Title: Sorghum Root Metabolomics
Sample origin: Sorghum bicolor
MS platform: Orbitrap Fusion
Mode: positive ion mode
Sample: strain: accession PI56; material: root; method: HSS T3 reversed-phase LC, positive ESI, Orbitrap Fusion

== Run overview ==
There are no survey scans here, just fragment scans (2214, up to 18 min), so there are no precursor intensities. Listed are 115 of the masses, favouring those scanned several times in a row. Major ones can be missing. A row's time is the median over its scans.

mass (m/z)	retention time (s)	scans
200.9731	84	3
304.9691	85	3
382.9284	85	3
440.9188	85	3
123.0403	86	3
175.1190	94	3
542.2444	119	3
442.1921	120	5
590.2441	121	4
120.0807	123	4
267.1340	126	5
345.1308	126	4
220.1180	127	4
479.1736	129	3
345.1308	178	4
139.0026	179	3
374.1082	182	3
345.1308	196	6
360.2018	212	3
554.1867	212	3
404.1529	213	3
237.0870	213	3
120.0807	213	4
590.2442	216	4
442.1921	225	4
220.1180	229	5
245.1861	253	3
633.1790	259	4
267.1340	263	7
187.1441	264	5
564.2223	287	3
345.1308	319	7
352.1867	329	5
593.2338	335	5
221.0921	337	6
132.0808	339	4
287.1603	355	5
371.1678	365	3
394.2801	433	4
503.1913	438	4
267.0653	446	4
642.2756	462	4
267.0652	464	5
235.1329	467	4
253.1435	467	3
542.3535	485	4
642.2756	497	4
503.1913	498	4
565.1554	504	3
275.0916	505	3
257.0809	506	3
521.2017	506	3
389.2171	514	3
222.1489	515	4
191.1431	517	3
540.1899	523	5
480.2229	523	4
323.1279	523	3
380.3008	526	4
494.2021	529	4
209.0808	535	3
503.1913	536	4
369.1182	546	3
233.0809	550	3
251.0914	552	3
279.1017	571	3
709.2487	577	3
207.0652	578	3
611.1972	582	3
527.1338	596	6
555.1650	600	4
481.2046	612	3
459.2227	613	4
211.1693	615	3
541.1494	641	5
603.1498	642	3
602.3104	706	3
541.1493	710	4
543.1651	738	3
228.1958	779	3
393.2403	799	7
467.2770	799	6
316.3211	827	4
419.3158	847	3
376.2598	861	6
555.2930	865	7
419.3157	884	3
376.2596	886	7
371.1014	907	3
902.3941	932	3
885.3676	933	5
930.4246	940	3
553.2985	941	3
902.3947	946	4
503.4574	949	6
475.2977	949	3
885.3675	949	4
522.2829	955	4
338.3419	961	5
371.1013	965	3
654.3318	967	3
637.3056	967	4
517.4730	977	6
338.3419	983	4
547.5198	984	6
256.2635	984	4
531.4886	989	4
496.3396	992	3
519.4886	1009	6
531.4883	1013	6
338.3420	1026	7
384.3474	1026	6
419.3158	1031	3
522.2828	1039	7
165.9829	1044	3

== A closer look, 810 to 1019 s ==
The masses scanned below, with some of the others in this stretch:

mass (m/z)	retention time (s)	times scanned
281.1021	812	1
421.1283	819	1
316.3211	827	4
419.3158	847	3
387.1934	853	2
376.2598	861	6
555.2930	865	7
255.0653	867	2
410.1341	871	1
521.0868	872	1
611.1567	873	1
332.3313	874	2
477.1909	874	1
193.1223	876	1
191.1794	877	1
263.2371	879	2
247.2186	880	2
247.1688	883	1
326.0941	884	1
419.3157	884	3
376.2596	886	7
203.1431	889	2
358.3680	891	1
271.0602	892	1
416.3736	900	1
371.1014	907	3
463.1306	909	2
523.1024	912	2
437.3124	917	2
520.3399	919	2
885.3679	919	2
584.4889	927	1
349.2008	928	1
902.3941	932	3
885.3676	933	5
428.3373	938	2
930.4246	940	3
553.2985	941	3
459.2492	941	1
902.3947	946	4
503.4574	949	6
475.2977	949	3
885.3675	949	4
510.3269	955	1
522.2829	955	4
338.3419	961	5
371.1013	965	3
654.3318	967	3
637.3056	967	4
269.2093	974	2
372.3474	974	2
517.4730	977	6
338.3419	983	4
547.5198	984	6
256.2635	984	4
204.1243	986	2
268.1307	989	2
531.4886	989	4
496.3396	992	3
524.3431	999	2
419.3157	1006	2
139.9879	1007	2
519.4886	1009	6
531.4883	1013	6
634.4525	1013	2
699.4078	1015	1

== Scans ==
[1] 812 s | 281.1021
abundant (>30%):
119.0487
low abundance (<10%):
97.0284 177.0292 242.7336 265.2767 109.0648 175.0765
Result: Ion formula probably C14H17O6+.
Peak assignments: 119.0487 C8H7O+; 109.0648 C7H9O+; 97.0284 C5H5O2+

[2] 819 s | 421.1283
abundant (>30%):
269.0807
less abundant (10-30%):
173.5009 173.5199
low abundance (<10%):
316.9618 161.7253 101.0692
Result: Ion formula probably C24H21O7+.
Peak assignments: 269.0807 C16H13O4+

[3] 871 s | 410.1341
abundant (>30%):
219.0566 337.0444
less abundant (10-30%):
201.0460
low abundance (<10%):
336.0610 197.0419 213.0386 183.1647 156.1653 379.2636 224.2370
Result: Ion formula probably C23H25NO2PS+.
Peak assignments: 337.0444 C19H14O2PS+ (loss of C4H11N); 219.0566 C12H12O2P+

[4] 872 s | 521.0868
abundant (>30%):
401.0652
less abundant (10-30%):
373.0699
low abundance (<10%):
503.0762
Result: Ion formula probably C30H17O9+.
Peak assignments: 401.0652 C23H13O7+; 373.0699 C22H13O6+

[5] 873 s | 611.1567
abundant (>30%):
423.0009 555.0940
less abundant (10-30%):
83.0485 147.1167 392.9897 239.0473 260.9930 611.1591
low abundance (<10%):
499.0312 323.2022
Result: Low-mass fragments fit 147.1167 C11H15+, 83.0485 C5H7O+.

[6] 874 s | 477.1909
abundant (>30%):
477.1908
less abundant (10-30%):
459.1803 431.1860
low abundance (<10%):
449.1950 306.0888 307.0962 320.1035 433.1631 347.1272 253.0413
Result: Neutral losses: CO to 449.1950. Candidate ion formulas, none certain: C23H34NaO7S+ 0.48.

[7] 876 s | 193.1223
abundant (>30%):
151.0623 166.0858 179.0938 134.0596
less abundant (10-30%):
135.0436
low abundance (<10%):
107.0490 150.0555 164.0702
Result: The ion is C12H17O2+. Some main peaks are unassigned, so the spectrum may be mixed.

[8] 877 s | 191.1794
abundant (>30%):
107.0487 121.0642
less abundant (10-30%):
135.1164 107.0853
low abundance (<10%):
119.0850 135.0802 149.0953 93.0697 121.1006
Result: Ion formula probably C14H23+. This spectrum alone may not be enough to confirm it. Some main peaks are unassigned, so the spectrum may be mixed.

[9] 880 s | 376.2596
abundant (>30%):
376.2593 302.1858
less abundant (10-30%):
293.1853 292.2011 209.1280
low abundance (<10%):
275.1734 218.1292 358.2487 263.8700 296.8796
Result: [M+H]+ of C21H33N3O3, probably CC(C)(C)C(=O)Nc1cc(NC(=O)C(C)(C)C)cc(NC(=O)C(C)(C)C)c1.
Peak assignments: 376.2593 C21H34N3O3+ (precursor); 358.2487 C21H32N3O2+ (loss of H2O); 302.1858 C17H24N3O2+ (loss of C4H10O); 293.1853 C16H25N2O3+ (loss of C5H9N); 292.2011 C16H26N3O2+ from *Nc1cc(NC(=O)C(C)(C)C)cc(NC(=O)C(C)(C)C)c1; 218.1292 C14H18O2+•; 209.1280 C11H17N2O2+
Chance of each structure for C21H33N3O3 [M+H]+: CC(C)(C)C(=O)Nc1cc(NC(=O)C(C)(C)C)cc(NC(=O)C(C)(C)C)c1, p=74%; none of these, p=26%

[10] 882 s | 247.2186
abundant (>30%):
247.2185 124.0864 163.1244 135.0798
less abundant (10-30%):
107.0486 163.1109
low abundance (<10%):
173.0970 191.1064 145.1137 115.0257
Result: Ion formula probably C14H32OP+. A better scan would help confirm this.

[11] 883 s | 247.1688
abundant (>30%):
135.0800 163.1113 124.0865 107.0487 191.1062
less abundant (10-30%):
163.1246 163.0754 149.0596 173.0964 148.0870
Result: The ion at 124.0865 would be the monomer if this is a proton-bound dimer. Neutral losses: C4H8 to 191.1062. Low-mass fragments fit 163.1113 C11H15O+, 135.0800 C9H11O+, 107.0487 C7H7O+.

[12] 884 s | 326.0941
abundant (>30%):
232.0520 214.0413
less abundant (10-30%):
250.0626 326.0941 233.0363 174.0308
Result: Tentatively N-diphenoxyphosphorylaniline, O=P(Nc1ccccc1)(Oc1ccccc1)Oc1ccccc1 (C18H16NO3P, [M+H]+).
Peak assignments: 326.0941 C18H17NO3P+ (precursor); 250.0626 C12H13NO3P+ (loss of C6H4); 233.0363 C12H10O3P+ (loss of C6H7N); 174.0308 C6H9NO3P+
Chance of each structure for C18H16NO3P [M+H]+: N-diphenoxyphosphorylaniline, O=P(Nc1ccccc1)(Oc1ccccc1)Oc1ccccc1, p=57%; none of these, p=43%

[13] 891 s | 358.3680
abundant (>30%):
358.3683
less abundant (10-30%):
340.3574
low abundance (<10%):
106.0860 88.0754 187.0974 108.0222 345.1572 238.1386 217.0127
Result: The ion is C22H48NO2+.
Peak assignments: 358.3683 C22H48NO2+ (precursor); 340.3574 C22H46NO+ (loss of H2O)

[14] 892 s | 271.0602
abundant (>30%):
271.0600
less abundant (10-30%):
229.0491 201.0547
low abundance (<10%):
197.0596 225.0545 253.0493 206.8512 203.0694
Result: The ion is C15H11O5+.
Peak assignments: 271.0600 C15H11O5+ (precursor); 253.0493 C15H9O4+ (loss of H2O); 229.0491 C13H9O4+ (loss of C2H2O); 225.0545 C14H9O3+ (loss of CH2O2); 201.0547 C12H9O3+ (loss of C3H2O2); 197.0596 C13H9O2+ (loss of C2H2O3)

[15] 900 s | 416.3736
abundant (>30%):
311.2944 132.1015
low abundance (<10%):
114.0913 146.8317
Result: [M+H]+ of C24H49NO4; a weak lead is CCCCCCCCCCCCCCCCCC(=O)OCCN(CCO)CCO or something close to it. Class: Fatty Acyls.
Peak assignments: 311.2944 C20H39O2+; 132.1015 C6H14NO2+; 114.0913 C6H12NO+

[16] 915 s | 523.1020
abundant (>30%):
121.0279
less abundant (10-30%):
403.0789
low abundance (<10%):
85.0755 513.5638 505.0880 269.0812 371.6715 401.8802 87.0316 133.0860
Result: Likely formula C30H18O9 ([M+H]+, ion C30H19O9+).
Peak assignments: 403.0789 C23H15O7+; 121.0279 C7H5O2+

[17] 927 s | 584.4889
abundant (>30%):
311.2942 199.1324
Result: Candidate ion formulas, none certain: C34H66NO6+ 0.88. Assuming C34H66NO6+: fragment formulas: 311.2942 C20H39O2+, 199.1324 C11H19O3+.

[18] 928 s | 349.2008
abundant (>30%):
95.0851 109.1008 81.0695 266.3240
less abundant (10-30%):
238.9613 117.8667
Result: The ion is C20H29O5+.
Peak assignments: 109.1008 C8H13+; 95.0851 C7H11+; 81.0695 C6H9+

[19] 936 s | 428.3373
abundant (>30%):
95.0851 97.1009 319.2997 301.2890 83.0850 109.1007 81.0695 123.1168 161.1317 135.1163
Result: The ion is C24H46NO5+.
Peak assignments: 301.2890 C22H37+; 161.1317 C12H17+; 135.1163 C10H15+; 123.1168 C9H15+; 109.1007 C8H13+; 97.1009 C7H13+; 95.0851 C7H11+; 83.0850 C6H11+; 81.0695 C6H9+

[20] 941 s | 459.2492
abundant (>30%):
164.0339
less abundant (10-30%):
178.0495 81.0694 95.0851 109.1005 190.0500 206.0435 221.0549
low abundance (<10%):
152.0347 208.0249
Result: Likely formula C25H34N2O6 ([M+H]+, ion C25H35N2O6+).
Peak assignments: 221.0549 C10H9N2O4+; 206.0435 C10H8NO4+; 190.0500 C10H8NO3+; 178.0495 C9H8NO3+; 164.0339 C8H6NO3+; 152.0347 C7H6NO3+; 109.1005 C8H13+; 95.0851 C7H11+; 81.0694 C6H9+

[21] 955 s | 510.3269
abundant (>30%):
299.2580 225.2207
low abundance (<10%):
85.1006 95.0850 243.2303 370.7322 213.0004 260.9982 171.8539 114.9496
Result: Likely formula C24H44O10 ([M+NH4]+, ion C24H48NO10+).
Peak assignments: 299.2580 C18H35O3+; 243.2303 C15H31O2+; 225.2207 C15H29O+; 95.0850 C7H11+; 85.1006 C6H13+
Chance of each structure for C24H44O10 [M+NH4]+: CCCCCCCCCCCCCCC(=O)OCC(O)COC1OC(C(=O)O)C(O)C(O)C1O (in silico), p=13%; CCCCCCCCCCCCCCC(=O)OCC(CO)OC1OC(C(=O)O)C(O)C(O)C1O (in silico), p=4%; none of these, p=83%

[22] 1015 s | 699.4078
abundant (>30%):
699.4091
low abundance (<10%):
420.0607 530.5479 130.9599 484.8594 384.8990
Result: The ion is C35H64KO11+. This ion alone may not settle the call.

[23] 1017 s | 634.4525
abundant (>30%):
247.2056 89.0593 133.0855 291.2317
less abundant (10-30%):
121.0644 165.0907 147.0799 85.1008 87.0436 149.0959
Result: Tentative: Nonoxynol-9 (C33H60O10, [M+NH4]+), CCCCCCCCCc1ccc(OCCOCCOCCOCCOCCOCCOCCOCCOCCO)cc1, or a close isomer. (Benzenoids / Phenol ethers).
Peak assignments: 291.2317 C19H31O2+; 247.2056 C17H27O+; 165.0907 C10H13O2+; 149.0959 C10H13O+; 147.0799 C10H11O+; 133.0855 C6H13O3+; 121.0644 C8H9O+; 89.0593 C4H9O2+; 87.0436 C4H7O2+; 85.1008 C6H13+

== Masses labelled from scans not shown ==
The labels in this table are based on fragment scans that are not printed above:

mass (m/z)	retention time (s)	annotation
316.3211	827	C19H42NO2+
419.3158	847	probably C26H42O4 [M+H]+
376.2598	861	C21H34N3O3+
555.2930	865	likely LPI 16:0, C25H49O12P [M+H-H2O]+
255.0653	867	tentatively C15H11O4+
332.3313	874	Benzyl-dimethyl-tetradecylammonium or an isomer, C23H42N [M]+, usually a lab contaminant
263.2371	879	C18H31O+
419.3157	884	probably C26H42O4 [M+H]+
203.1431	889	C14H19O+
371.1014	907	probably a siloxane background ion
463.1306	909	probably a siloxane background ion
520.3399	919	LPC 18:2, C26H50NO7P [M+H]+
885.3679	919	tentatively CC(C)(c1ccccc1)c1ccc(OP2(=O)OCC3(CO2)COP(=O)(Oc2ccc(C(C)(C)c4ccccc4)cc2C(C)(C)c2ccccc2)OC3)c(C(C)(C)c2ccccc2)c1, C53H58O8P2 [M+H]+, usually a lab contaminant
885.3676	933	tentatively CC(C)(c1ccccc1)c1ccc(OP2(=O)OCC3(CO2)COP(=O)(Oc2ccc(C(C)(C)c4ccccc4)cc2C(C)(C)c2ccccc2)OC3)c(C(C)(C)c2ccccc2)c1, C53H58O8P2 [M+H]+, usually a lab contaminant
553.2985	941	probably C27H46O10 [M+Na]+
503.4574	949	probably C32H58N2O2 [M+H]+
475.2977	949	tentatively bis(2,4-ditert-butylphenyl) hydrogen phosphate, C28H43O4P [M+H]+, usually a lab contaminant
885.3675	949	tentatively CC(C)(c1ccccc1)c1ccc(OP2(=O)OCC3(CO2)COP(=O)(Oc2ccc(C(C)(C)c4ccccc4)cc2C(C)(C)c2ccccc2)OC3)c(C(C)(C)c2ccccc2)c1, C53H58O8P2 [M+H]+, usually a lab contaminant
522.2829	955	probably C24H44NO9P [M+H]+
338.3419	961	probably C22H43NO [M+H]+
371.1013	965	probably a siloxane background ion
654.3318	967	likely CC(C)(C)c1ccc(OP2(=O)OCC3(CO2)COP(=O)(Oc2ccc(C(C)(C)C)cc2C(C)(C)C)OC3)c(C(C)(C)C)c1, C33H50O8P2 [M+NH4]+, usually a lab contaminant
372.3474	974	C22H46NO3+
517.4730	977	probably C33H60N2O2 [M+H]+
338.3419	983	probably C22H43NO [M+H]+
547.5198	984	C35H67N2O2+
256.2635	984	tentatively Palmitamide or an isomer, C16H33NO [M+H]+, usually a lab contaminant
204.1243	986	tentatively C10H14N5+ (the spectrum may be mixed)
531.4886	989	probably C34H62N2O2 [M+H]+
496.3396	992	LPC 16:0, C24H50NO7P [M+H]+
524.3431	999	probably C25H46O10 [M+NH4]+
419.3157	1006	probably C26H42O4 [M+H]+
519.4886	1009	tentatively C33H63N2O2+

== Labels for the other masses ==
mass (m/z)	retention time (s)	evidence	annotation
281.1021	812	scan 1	tentatively C14H17O6+
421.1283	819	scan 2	tentatively C24H21O7+
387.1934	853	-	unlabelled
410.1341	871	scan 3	tentatively C23H25NO2PS+
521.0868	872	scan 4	tentatively C30H17O9+
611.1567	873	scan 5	unlabelled
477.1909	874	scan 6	unlabelled
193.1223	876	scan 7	probably C12H17O2+ (the spectrum may be mixed)
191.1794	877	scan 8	tentatively C14H23+ (the spectrum may be mixed)
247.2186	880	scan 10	tentatively C14H32OP+
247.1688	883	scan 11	unlabelled
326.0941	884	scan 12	tentatively N-diphenoxyphosphorylaniline, C18H16NO3P [M+H]+
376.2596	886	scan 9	likely CC(C)(C)C(=O)Nc1cc(NC(=O)C(C)(C)C)cc(NC(=O)C(C)(C)C)c1, C21H33N3O3 [M+H]+, usually a lab contaminant
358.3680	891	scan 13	C22H48NO2+
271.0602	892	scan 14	C15H11O5+
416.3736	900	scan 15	tentatively CCCCCCCCCCCCCCCCCC(=O)OCCN(CCO)CCO or an isomer, C24H49NO4 [M+H]+, usually a lab contaminant
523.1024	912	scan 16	probably C30H18O9 [M+H]+
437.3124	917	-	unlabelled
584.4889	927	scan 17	unlabelled
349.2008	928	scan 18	C20H29O5+
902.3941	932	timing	probably [M+NH4]+ of the molecule that gives 885.3676 (C53H58O8P2), usually a lab contaminant
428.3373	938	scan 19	C24H46NO5+
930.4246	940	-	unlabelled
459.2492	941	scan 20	probably C25H34N2O6 [M+H]+
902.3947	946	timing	probably [M+NH4]+ of the molecule that gives 885.3675 (C53H58O8P2), usually a lab contaminant
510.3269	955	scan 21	probably C24H44O10 [M+NH4]+
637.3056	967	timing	probably [M+H]+ of the molecule that gives 654.3318 (C33H50O8P2), usually a lab contaminant
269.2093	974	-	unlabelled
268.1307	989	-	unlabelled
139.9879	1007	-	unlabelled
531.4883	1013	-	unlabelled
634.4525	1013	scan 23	tentatively Nonoxynol-9 or an isomer, C33H60O10 [M+NH4]+, usually a lab contaminant
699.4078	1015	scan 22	probably C35H64KO11+

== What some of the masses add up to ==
- At 933 s, 2 masses probably come from one molecule, tentatively CC(C)(c1ccccc1)c1ccc(OP2(=O)OCC3(CO2)COP(=O)(Oc2ccc(C(C)(C)c4ccccc4)cc2C(C)(C)c2ccccc2)OC3)c(C(C)(C)c2ccccc2)c1 (C53H58O8P2), usually a lab contaminant: 885.3676 [M+H]+ and 902.3941 [M+NH4]+.
- At 949 s, 2 masses probably come from one molecule, tentatively CC(C)(c1ccccc1)c1ccc(OP2(=O)OCC3(CO2)COP(=O)(Oc2ccc(C(C)(C)c4ccccc4)cc2C(C)(C)c2ccccc2)OC3)c(C(C)(C)c2ccccc2)c1 (C53H58O8P2), usually a lab contaminant: 885.3675 [M+H]+ and 902.3947 [M+NH4]+.
- At 967 s, 2 masses probably come from one molecule, likely CC(C)(C)c1ccc(OP2(=O)OCC3(CO2)COP(=O)(Oc2ccc(C(C)(C)C)cc2C(C)(C)C)OC3)c(C(C)(C)C)c1 (C33H50O8P2), usually a lab contaminant: 654.3318 [M+NH4]+ and 637.3056 [M+H]+.